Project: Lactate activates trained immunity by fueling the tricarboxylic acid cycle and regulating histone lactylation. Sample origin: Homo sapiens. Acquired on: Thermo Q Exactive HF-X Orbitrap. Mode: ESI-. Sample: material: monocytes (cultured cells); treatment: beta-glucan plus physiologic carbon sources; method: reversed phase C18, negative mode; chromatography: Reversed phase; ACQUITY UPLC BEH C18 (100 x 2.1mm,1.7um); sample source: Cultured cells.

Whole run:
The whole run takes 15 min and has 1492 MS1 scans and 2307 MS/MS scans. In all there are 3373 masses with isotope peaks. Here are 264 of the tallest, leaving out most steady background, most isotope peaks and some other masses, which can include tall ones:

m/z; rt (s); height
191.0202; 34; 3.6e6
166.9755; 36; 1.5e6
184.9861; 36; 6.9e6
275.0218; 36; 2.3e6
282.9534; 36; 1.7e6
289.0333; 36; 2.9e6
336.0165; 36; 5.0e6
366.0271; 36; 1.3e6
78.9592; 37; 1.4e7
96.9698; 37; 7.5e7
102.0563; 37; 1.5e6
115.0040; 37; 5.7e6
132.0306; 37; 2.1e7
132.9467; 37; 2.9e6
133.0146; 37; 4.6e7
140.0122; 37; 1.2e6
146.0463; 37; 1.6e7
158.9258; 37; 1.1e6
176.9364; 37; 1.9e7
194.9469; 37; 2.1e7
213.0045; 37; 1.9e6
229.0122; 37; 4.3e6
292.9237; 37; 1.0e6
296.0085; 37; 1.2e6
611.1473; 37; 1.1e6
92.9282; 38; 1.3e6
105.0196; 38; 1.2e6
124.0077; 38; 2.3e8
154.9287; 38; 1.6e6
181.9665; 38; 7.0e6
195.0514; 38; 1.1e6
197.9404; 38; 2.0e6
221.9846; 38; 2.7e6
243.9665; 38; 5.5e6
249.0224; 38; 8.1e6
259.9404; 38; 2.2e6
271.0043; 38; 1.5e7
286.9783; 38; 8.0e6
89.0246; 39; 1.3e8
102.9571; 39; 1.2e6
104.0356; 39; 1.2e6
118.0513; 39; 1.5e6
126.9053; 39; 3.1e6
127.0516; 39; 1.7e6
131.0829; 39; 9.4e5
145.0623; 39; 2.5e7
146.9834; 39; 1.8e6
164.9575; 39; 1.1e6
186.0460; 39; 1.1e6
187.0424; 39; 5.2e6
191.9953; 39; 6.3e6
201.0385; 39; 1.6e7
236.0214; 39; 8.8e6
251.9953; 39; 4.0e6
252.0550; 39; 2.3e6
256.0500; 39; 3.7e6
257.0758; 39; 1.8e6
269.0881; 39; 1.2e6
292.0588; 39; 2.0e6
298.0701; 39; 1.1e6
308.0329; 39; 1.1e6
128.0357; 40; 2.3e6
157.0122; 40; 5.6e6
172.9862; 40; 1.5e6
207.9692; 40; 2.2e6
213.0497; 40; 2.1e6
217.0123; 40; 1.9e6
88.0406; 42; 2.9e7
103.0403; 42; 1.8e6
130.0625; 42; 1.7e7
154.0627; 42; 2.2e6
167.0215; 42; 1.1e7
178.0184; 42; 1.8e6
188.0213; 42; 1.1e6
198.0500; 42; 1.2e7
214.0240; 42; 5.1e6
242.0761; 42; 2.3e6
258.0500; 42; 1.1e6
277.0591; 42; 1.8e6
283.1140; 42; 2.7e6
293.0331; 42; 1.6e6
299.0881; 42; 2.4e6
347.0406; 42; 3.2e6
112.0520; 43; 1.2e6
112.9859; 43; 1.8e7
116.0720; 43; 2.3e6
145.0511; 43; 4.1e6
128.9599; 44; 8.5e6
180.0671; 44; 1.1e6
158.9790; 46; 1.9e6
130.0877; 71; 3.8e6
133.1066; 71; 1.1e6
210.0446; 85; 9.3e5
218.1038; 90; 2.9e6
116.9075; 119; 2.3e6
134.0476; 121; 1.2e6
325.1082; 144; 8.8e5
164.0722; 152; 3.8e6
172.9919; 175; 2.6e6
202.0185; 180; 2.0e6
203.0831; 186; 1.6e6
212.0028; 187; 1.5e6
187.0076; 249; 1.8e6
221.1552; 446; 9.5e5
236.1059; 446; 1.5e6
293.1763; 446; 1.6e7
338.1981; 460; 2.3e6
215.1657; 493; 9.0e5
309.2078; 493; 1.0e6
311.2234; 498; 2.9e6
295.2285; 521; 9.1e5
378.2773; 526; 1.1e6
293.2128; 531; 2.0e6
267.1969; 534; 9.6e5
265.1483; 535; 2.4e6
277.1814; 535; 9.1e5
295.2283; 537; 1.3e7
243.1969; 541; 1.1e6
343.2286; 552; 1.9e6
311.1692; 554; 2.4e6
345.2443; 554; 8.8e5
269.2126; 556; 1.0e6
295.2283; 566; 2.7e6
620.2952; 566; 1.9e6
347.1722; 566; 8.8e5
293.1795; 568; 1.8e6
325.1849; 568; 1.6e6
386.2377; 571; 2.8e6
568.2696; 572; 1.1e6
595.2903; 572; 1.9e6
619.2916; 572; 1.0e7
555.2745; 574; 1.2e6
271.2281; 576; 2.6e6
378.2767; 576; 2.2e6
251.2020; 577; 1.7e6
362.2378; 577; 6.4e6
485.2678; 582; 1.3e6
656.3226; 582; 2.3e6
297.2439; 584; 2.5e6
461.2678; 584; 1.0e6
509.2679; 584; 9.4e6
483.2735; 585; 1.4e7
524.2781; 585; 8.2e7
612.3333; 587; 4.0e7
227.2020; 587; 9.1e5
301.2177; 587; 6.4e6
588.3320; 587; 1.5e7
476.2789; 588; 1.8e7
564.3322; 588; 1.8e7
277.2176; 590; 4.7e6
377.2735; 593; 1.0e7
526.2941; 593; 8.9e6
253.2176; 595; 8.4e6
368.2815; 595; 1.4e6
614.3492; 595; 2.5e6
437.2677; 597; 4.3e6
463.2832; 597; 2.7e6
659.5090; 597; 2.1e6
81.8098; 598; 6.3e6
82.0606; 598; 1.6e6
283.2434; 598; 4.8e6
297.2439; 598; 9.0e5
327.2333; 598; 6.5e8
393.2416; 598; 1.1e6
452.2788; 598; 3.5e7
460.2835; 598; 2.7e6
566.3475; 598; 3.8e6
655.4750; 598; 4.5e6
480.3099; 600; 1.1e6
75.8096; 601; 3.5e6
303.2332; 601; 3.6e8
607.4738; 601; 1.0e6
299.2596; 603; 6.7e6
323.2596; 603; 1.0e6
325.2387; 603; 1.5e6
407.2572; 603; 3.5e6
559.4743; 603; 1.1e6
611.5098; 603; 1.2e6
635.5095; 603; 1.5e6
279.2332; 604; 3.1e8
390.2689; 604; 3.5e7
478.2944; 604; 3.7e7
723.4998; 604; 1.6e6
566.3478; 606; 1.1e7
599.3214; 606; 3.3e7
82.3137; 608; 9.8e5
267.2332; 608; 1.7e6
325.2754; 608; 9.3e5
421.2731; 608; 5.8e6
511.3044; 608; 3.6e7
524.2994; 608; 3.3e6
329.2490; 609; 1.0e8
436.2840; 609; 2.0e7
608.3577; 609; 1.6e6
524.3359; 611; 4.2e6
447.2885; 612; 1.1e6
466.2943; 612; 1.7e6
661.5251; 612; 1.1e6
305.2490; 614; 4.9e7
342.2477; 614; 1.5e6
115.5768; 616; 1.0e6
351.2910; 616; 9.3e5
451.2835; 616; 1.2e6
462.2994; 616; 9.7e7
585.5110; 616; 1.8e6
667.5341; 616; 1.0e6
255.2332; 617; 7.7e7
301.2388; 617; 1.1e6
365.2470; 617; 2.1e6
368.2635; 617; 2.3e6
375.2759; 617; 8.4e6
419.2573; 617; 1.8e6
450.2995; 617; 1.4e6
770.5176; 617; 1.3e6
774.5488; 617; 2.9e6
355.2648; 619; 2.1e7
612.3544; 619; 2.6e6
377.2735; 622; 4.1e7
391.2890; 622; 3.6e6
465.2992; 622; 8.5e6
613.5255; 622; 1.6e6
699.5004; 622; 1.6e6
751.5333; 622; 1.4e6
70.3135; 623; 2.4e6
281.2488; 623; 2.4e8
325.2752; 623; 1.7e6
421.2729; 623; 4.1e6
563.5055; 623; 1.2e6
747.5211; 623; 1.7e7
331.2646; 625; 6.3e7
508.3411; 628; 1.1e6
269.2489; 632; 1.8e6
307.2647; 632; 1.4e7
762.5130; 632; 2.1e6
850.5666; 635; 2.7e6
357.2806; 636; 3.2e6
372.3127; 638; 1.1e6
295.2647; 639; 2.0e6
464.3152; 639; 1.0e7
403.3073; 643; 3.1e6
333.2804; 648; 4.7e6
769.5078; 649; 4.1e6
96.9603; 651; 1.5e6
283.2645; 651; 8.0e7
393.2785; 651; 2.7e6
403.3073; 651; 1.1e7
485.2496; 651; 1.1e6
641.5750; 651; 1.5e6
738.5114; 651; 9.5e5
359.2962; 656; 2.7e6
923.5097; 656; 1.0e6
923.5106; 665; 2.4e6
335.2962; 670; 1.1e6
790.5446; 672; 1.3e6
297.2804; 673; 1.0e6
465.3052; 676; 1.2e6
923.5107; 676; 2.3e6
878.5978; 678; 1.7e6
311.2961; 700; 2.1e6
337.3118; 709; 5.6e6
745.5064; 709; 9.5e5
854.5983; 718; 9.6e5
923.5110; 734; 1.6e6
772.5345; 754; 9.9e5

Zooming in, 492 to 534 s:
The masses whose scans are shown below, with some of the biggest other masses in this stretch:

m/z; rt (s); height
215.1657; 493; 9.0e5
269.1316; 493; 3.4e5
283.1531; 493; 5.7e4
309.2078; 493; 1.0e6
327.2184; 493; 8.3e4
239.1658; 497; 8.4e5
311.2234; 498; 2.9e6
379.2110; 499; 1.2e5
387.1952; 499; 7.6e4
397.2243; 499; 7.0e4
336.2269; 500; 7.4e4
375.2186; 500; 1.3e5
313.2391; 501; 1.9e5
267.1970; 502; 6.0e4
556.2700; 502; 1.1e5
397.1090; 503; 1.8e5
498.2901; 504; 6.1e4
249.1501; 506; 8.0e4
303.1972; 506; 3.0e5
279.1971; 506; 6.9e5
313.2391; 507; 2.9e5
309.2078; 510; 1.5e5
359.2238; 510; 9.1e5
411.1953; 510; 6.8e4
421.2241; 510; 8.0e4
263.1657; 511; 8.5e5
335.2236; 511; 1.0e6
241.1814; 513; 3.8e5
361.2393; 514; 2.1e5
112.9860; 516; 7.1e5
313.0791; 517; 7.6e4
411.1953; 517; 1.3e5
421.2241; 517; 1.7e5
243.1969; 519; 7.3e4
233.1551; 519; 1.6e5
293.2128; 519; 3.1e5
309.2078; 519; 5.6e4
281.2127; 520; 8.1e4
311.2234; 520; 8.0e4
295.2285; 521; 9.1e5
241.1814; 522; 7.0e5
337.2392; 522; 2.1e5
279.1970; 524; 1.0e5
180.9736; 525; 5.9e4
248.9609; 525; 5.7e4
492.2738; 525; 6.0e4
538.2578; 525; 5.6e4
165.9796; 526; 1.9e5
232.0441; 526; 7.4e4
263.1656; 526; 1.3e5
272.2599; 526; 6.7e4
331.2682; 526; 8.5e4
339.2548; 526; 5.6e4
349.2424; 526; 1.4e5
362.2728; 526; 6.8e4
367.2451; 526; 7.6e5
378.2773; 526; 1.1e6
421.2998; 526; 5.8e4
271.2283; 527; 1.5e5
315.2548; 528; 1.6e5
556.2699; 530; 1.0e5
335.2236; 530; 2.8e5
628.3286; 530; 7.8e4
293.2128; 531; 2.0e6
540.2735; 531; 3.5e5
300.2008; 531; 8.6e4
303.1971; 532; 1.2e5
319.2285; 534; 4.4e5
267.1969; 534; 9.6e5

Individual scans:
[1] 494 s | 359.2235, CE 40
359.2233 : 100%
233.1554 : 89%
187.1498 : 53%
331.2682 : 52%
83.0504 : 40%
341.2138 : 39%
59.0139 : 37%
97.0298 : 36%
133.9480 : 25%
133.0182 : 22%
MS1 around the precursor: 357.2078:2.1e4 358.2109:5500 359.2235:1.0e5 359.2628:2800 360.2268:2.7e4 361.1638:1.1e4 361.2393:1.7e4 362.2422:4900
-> Ion formula probably C22H31O4-.

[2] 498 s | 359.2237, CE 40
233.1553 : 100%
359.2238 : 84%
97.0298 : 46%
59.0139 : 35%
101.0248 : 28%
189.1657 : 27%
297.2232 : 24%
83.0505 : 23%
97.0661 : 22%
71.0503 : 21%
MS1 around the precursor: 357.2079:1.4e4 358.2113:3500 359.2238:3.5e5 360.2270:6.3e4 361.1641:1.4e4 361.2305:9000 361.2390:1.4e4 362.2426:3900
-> A weak lead: FA 22:6;O2, C22H32O4, [M-H]-.

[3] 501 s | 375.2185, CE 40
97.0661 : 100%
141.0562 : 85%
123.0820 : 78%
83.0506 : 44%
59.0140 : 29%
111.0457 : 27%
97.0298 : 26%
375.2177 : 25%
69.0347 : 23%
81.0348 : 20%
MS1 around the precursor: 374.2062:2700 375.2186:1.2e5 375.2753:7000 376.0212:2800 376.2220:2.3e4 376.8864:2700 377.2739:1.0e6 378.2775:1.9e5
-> C22H31O5-; most likely C22H32O5 as [M-H]-. No structure assigned.

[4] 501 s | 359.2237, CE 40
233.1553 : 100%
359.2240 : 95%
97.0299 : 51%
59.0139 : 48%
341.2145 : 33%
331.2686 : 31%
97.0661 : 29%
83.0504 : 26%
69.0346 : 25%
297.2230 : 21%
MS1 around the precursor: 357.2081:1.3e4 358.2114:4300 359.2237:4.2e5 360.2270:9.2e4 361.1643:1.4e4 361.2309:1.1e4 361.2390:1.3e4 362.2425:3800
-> Composition C22H31O4-; not identified further.

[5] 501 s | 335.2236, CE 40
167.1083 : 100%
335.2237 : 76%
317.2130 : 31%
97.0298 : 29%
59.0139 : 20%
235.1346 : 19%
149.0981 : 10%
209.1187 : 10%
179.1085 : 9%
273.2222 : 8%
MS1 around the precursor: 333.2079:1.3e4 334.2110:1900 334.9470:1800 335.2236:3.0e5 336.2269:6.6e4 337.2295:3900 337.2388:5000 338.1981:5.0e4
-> Composition C20H31O4-; not identified further. Class: Fatty Acyls.

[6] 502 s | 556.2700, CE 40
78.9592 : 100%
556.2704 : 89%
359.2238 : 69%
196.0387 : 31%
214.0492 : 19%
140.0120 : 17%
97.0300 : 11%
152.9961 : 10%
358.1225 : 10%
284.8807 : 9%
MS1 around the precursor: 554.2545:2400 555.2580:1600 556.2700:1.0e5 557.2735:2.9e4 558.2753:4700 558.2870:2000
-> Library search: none. Tentative formulas, best first: C27H43NO9P-, score 0.64. If right, neutral C27H44NO9P, [M-H]-.

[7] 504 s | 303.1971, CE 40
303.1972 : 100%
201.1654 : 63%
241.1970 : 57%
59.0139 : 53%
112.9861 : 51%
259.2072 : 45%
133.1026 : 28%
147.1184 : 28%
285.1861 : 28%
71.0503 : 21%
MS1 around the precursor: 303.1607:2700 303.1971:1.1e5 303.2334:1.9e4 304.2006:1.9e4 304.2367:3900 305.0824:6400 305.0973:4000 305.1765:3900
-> A weak lead: FA 19:5;O, C19H28O3, [M-H]-.

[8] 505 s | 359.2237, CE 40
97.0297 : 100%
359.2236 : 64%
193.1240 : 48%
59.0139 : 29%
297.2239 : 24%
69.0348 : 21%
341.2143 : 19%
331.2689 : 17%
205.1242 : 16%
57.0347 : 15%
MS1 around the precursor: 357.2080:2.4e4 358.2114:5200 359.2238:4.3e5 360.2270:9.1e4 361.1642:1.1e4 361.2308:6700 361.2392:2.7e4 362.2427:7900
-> Composition C22H31O4-; not identified further.

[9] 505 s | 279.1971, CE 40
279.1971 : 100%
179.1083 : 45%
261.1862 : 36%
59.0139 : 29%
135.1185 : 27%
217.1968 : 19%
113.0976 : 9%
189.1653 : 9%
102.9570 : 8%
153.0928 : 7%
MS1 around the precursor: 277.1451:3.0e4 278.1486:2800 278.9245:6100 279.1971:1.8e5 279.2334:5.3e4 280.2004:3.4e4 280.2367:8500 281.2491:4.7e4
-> Lipid FA 17:3;O (C17H28O3, [M-H]-), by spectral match.

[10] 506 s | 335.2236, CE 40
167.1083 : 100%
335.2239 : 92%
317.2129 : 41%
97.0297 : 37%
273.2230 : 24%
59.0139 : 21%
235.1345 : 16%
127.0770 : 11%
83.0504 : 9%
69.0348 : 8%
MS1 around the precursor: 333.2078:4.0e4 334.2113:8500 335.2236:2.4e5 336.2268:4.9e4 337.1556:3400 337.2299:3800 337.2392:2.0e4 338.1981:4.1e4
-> Composition C20H31O4-; not identified further. Class: Fatty Acyls.

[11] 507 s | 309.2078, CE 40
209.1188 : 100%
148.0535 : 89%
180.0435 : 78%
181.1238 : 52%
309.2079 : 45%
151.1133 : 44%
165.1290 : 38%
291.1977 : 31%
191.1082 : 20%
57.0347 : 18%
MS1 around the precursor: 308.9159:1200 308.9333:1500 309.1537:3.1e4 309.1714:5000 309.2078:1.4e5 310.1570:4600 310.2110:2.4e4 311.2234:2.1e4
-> Composition C18H29O4-; not identified further.

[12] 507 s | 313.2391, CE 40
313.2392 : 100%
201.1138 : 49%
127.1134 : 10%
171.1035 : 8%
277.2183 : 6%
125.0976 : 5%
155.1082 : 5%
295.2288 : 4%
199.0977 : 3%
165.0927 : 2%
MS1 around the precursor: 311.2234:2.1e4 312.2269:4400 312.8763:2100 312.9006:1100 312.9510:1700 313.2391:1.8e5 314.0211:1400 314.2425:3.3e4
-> [M-H]- of FA 18:1;O2, C18H34O4; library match, given at the level the spectrum supports.

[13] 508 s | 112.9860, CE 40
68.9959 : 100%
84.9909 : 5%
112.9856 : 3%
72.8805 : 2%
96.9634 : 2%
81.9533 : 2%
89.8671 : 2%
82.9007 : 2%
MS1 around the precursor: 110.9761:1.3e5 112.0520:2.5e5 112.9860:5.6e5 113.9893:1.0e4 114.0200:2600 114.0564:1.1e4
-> C2F3O2-; most likely C2HF3O2 as [M-H]-. No structure assigned.
Structure candidates for C2HF3O2 [M-H]-, most likely first:
  0.50 Trifluoroacetic acid, O=C(O)C(F)(F)F
  0.12 2,2-difluoro-2-hydroxyacetyl fluoride, O=C(F)C(O)(F)F
  0.38 other

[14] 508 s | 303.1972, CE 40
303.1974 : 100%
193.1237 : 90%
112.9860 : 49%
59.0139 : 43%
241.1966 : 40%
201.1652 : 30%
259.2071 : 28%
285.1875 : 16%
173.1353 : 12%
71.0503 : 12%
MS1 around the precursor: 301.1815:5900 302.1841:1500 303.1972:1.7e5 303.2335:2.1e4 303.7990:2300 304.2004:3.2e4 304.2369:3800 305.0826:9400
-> C19H27O3-; most likely C19H28O3 as [M-H]-. No structure assigned.

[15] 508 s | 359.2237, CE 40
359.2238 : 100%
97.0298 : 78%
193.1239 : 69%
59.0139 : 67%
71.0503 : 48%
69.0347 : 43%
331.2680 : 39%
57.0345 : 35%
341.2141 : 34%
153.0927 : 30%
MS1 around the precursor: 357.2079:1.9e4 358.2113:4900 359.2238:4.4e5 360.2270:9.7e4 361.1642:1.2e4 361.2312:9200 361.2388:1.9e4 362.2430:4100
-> A weak lead: FA 22:6;O2, C22H32O4, [M-H]-.

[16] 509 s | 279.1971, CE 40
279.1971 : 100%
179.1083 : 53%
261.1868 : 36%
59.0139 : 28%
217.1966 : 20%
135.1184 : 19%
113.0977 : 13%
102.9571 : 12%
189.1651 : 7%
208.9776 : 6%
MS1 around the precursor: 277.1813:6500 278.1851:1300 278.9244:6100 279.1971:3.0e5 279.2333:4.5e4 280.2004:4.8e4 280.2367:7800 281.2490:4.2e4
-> FA 17:3;O, C17H28O3, [M-H]- (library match).

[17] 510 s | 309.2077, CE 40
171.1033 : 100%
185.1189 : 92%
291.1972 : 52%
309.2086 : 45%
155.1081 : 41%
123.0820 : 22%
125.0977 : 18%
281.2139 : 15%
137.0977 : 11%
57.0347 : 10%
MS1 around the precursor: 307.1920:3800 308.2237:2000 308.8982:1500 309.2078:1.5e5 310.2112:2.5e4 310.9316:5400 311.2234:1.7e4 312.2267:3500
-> Composition C18H29O4-; not identified further.

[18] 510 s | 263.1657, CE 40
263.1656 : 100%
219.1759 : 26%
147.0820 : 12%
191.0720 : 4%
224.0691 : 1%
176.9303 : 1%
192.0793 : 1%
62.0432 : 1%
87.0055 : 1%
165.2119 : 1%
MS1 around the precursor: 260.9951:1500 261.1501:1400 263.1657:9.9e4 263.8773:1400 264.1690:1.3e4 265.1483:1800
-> C16H23O3-; most likely C16H24O3 as [M-H]-. No structure assigned. Class: Benzene and substituted derivatives.
Structure candidates for C16H24O3 [M-H]-, most likely first:
  0.13 Cc1cc(C(C)(C)CC(C)(C)C)cc(C(=O)O)c1O
  0.87 other

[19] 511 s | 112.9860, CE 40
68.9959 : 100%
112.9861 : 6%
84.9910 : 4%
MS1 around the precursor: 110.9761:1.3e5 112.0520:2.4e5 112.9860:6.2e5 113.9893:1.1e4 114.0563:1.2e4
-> Tentatively Trifluoroacetic acid, O=C(O)C(F)(F)F or a related isomer (C2HF3O2, [M-H]-). Class: Carboxylic acids and derivatives.
Structure candidates for C2HF3O2 [M-H]-, most likely first:
  0.48 Trifluoroacetic acid, O=C(O)C(F)(F)F
  0.52 other

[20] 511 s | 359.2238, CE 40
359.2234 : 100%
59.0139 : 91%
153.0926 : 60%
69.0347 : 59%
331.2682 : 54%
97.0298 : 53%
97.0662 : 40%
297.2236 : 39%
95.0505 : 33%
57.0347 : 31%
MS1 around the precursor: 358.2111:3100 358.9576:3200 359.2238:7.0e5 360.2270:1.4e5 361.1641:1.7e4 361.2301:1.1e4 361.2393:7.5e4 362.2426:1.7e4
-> A weak lead: FA 22:6;O2, C22H32O4, [M-H]-.

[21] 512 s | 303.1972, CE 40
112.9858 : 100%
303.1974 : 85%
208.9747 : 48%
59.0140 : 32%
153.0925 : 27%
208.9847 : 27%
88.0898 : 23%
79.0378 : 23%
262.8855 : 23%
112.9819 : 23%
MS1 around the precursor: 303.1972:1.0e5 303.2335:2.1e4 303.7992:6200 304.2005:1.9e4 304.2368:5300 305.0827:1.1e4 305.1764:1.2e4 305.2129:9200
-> Composition C19H27O3-; not identified further. A better scan would help confirm this.

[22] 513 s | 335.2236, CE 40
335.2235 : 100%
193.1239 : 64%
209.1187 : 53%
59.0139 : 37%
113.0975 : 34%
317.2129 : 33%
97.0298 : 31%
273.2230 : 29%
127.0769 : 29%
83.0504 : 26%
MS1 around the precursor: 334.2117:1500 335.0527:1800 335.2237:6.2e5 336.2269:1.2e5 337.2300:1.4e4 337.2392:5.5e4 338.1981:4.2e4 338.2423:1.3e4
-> Composition C20H31O4-; not identified further. Class: Fatty Acyls.

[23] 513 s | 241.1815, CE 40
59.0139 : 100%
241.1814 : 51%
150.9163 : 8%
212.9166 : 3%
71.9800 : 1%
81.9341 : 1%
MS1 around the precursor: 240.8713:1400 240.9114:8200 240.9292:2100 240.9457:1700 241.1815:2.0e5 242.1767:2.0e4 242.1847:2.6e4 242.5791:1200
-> C14H25O3-; most likely C14H26O3 as [M-H]-. No structure assigned.

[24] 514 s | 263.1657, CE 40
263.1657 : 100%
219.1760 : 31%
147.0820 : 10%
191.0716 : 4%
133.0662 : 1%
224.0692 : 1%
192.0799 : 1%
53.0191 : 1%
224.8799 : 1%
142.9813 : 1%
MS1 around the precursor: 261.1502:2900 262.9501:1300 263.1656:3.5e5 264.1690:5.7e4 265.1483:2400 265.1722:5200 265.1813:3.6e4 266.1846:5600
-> C16H23O3-; most likely C16H24O3 as [M-H]-. No structure assigned. Class: Benzene and substituted derivatives.
Structure candidates for C16H24O3 [M-H]-, most likely first:
  0.13 Cc1cc(C(C)(C)CC(C)(C)C)cc(C(=O)O)c1O
  0.87 other

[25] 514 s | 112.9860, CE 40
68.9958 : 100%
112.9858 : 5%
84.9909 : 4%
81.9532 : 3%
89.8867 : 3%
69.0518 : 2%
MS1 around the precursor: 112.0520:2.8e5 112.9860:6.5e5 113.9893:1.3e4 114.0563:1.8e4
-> [M-H]- of C2HF3O2; best candidate, uncertain: Trifluoroacetic acid, O=C(O)C(F)(F)F. Class: Carboxylic acids and derivatives.
Structure candidates for C2HF3O2 [M-H]-, most likely first:
  0.53 Trifluoroacetic acid, O=C(O)C(F)(F)F
  0.47 other

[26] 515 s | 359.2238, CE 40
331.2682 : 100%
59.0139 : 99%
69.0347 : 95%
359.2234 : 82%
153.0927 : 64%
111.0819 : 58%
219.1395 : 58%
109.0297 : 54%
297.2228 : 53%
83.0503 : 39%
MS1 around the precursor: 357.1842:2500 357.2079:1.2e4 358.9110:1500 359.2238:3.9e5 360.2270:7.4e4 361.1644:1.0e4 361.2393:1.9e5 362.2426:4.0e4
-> Composition C22H31O4-; not identified further.

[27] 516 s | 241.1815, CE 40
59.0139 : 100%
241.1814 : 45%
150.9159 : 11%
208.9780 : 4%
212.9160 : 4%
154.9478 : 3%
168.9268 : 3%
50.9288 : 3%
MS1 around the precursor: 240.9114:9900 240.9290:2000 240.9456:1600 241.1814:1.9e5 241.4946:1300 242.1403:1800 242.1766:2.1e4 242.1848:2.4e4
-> C14H25O3-; most likely C14H26O3 as [M-H]-. No structure assigned.

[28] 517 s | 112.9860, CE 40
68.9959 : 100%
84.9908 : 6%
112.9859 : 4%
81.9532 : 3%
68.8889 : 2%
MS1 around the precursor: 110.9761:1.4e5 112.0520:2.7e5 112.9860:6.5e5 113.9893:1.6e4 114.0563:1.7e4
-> [M-H]- of C2HF3O2; best candidate, uncertain: Trifluoroacetic acid, O=C(O)C(F)(F)F. Class: Carboxylic acids and derivatives.
Structure candidates for C2HF3O2 [M-H]-, most likely first:
  0.53 Trifluoroacetic acid, O=C(O)C(F)(F)F
  0.47 other

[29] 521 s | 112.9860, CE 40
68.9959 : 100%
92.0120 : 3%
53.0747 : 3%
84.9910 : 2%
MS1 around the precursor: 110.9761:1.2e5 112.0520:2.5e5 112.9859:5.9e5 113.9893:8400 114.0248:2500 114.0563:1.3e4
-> C2F3O2-; most likely C2HF3O2 as [M-H]-. No structure assigned.
Structure candidates for C2HF3O2 [M-H]-, most likely first:
  0.50 Trifluoroacetic acid, O=C(O)C(F)(F)F
  0.13 2,2-difluoro-2-hydroxyacetyl fluoride, O=C(F)C(O)(F)F
  0.03 fluoro 2,2-difluoroacetate, O=C(OF)C(F)F
  0.34 other

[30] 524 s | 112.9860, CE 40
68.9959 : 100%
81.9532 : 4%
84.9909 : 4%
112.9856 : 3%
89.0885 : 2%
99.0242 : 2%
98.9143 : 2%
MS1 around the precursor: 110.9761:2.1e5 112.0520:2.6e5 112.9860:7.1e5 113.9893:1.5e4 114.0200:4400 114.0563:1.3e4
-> [M-H]- of C2HF3O2; best candidate, uncertain: Trifluoroacetic acid, O=C(O)C(F)(F)F. Class: Carboxylic acids and derivatives.
Structure candidates for C2HF3O2 [M-H]-, most likely first:
  0.53 Trifluoroacetic acid, O=C(O)C(F)(F)F
  0.47 other

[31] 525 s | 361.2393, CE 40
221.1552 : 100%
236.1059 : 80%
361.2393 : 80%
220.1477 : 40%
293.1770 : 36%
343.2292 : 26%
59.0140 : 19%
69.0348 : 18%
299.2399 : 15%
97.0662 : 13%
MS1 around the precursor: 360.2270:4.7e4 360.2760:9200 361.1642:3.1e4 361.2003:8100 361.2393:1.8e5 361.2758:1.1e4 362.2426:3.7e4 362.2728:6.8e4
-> C22H33O4-; most likely C22H34O4 as [M-H]-. No structure assigned.

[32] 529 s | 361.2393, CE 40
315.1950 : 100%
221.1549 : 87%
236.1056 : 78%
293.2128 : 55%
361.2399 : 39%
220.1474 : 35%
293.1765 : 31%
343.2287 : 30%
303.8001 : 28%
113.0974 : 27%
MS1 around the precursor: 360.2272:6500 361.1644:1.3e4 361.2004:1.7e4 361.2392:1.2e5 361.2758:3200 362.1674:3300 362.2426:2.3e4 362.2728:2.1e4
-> Ion formula probably C22H33O4-.

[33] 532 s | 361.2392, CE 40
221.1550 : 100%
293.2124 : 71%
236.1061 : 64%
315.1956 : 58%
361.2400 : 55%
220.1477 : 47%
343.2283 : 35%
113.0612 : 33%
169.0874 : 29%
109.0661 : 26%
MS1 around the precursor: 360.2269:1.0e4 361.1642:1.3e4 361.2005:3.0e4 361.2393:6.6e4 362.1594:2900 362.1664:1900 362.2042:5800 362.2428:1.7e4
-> C22H33O4-; most likely C22H34O4 as [M-H]-. No structure assigned.
Structure candidates for C22H34O4 [M-H]-, most likely first:
  0.05 CCCCCC(O)C=CC1=C(CC=CCCCC(=O)OCC)C(=O)CC1
  0.95 other

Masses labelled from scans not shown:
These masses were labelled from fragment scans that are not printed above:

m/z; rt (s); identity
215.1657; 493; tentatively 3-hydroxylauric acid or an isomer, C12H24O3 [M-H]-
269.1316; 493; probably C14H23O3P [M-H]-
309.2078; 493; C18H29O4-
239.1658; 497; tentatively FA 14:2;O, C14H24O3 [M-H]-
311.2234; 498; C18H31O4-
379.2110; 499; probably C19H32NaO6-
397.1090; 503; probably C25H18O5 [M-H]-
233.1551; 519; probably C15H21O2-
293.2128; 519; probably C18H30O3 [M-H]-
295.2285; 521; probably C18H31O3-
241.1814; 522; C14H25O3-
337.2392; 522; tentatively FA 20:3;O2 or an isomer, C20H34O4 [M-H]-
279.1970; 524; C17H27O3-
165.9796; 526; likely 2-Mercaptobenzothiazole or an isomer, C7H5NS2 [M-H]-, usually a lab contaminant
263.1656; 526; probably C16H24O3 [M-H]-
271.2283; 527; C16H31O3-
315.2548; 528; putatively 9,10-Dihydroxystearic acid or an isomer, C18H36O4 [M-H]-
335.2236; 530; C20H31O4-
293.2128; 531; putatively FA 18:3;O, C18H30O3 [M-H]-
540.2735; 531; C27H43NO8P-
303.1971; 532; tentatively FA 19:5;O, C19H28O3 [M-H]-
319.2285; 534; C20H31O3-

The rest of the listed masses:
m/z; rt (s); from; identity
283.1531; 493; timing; probably [M-H+HCOONa]- of the molecule that gives 215.1657 (tentatively 3-hydroxylauric acid or an isomer)
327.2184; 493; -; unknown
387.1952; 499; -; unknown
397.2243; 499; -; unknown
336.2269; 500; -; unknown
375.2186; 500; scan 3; probably C22H32O5 [M-H]-
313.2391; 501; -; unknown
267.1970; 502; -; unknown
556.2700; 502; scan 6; unknown
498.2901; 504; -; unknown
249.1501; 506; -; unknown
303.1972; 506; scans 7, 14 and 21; tentatively FA 19:5;O, C19H28O3 [M-H]-
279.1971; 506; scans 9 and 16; putatively FA 17:3;O, C17H28O3 [M-H]-
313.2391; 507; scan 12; putatively FA 18:1;O2, C18H34O4 [M-H]-
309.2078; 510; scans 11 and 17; C18H29O4-
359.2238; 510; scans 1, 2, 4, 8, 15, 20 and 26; tentatively FA 22:6;O2, C22H32O4 [M-H]-
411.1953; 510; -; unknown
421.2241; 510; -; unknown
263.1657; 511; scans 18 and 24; probably C16H24O3 [M-H]-
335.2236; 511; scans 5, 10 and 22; C20H31O4-
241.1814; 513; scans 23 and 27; probably C14H26O3 [M-H]-
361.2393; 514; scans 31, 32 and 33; probably C22H34O4 [M-H]-
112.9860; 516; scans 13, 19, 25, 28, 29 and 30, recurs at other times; tentatively Trifluoroacetic acid or an isomer, C2HF3O2 [M-H]-, usually a lab contaminant (perhaps background, or a peak's tail)
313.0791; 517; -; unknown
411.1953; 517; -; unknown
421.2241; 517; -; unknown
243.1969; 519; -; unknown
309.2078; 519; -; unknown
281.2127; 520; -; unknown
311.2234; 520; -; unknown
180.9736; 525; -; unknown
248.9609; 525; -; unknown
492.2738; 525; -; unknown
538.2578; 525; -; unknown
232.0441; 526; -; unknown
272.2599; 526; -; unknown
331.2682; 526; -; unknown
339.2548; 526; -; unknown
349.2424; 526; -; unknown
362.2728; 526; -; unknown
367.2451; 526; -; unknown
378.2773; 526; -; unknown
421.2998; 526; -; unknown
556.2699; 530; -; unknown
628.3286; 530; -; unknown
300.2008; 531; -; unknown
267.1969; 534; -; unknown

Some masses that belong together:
- At 493 s, 2 masses probably come from one molecule, tentatively 3-hydroxylauric acid or an isomer (C12H24O3): 215.1657 [M-H]- and 283.1531 [M-H+HCOONa]-.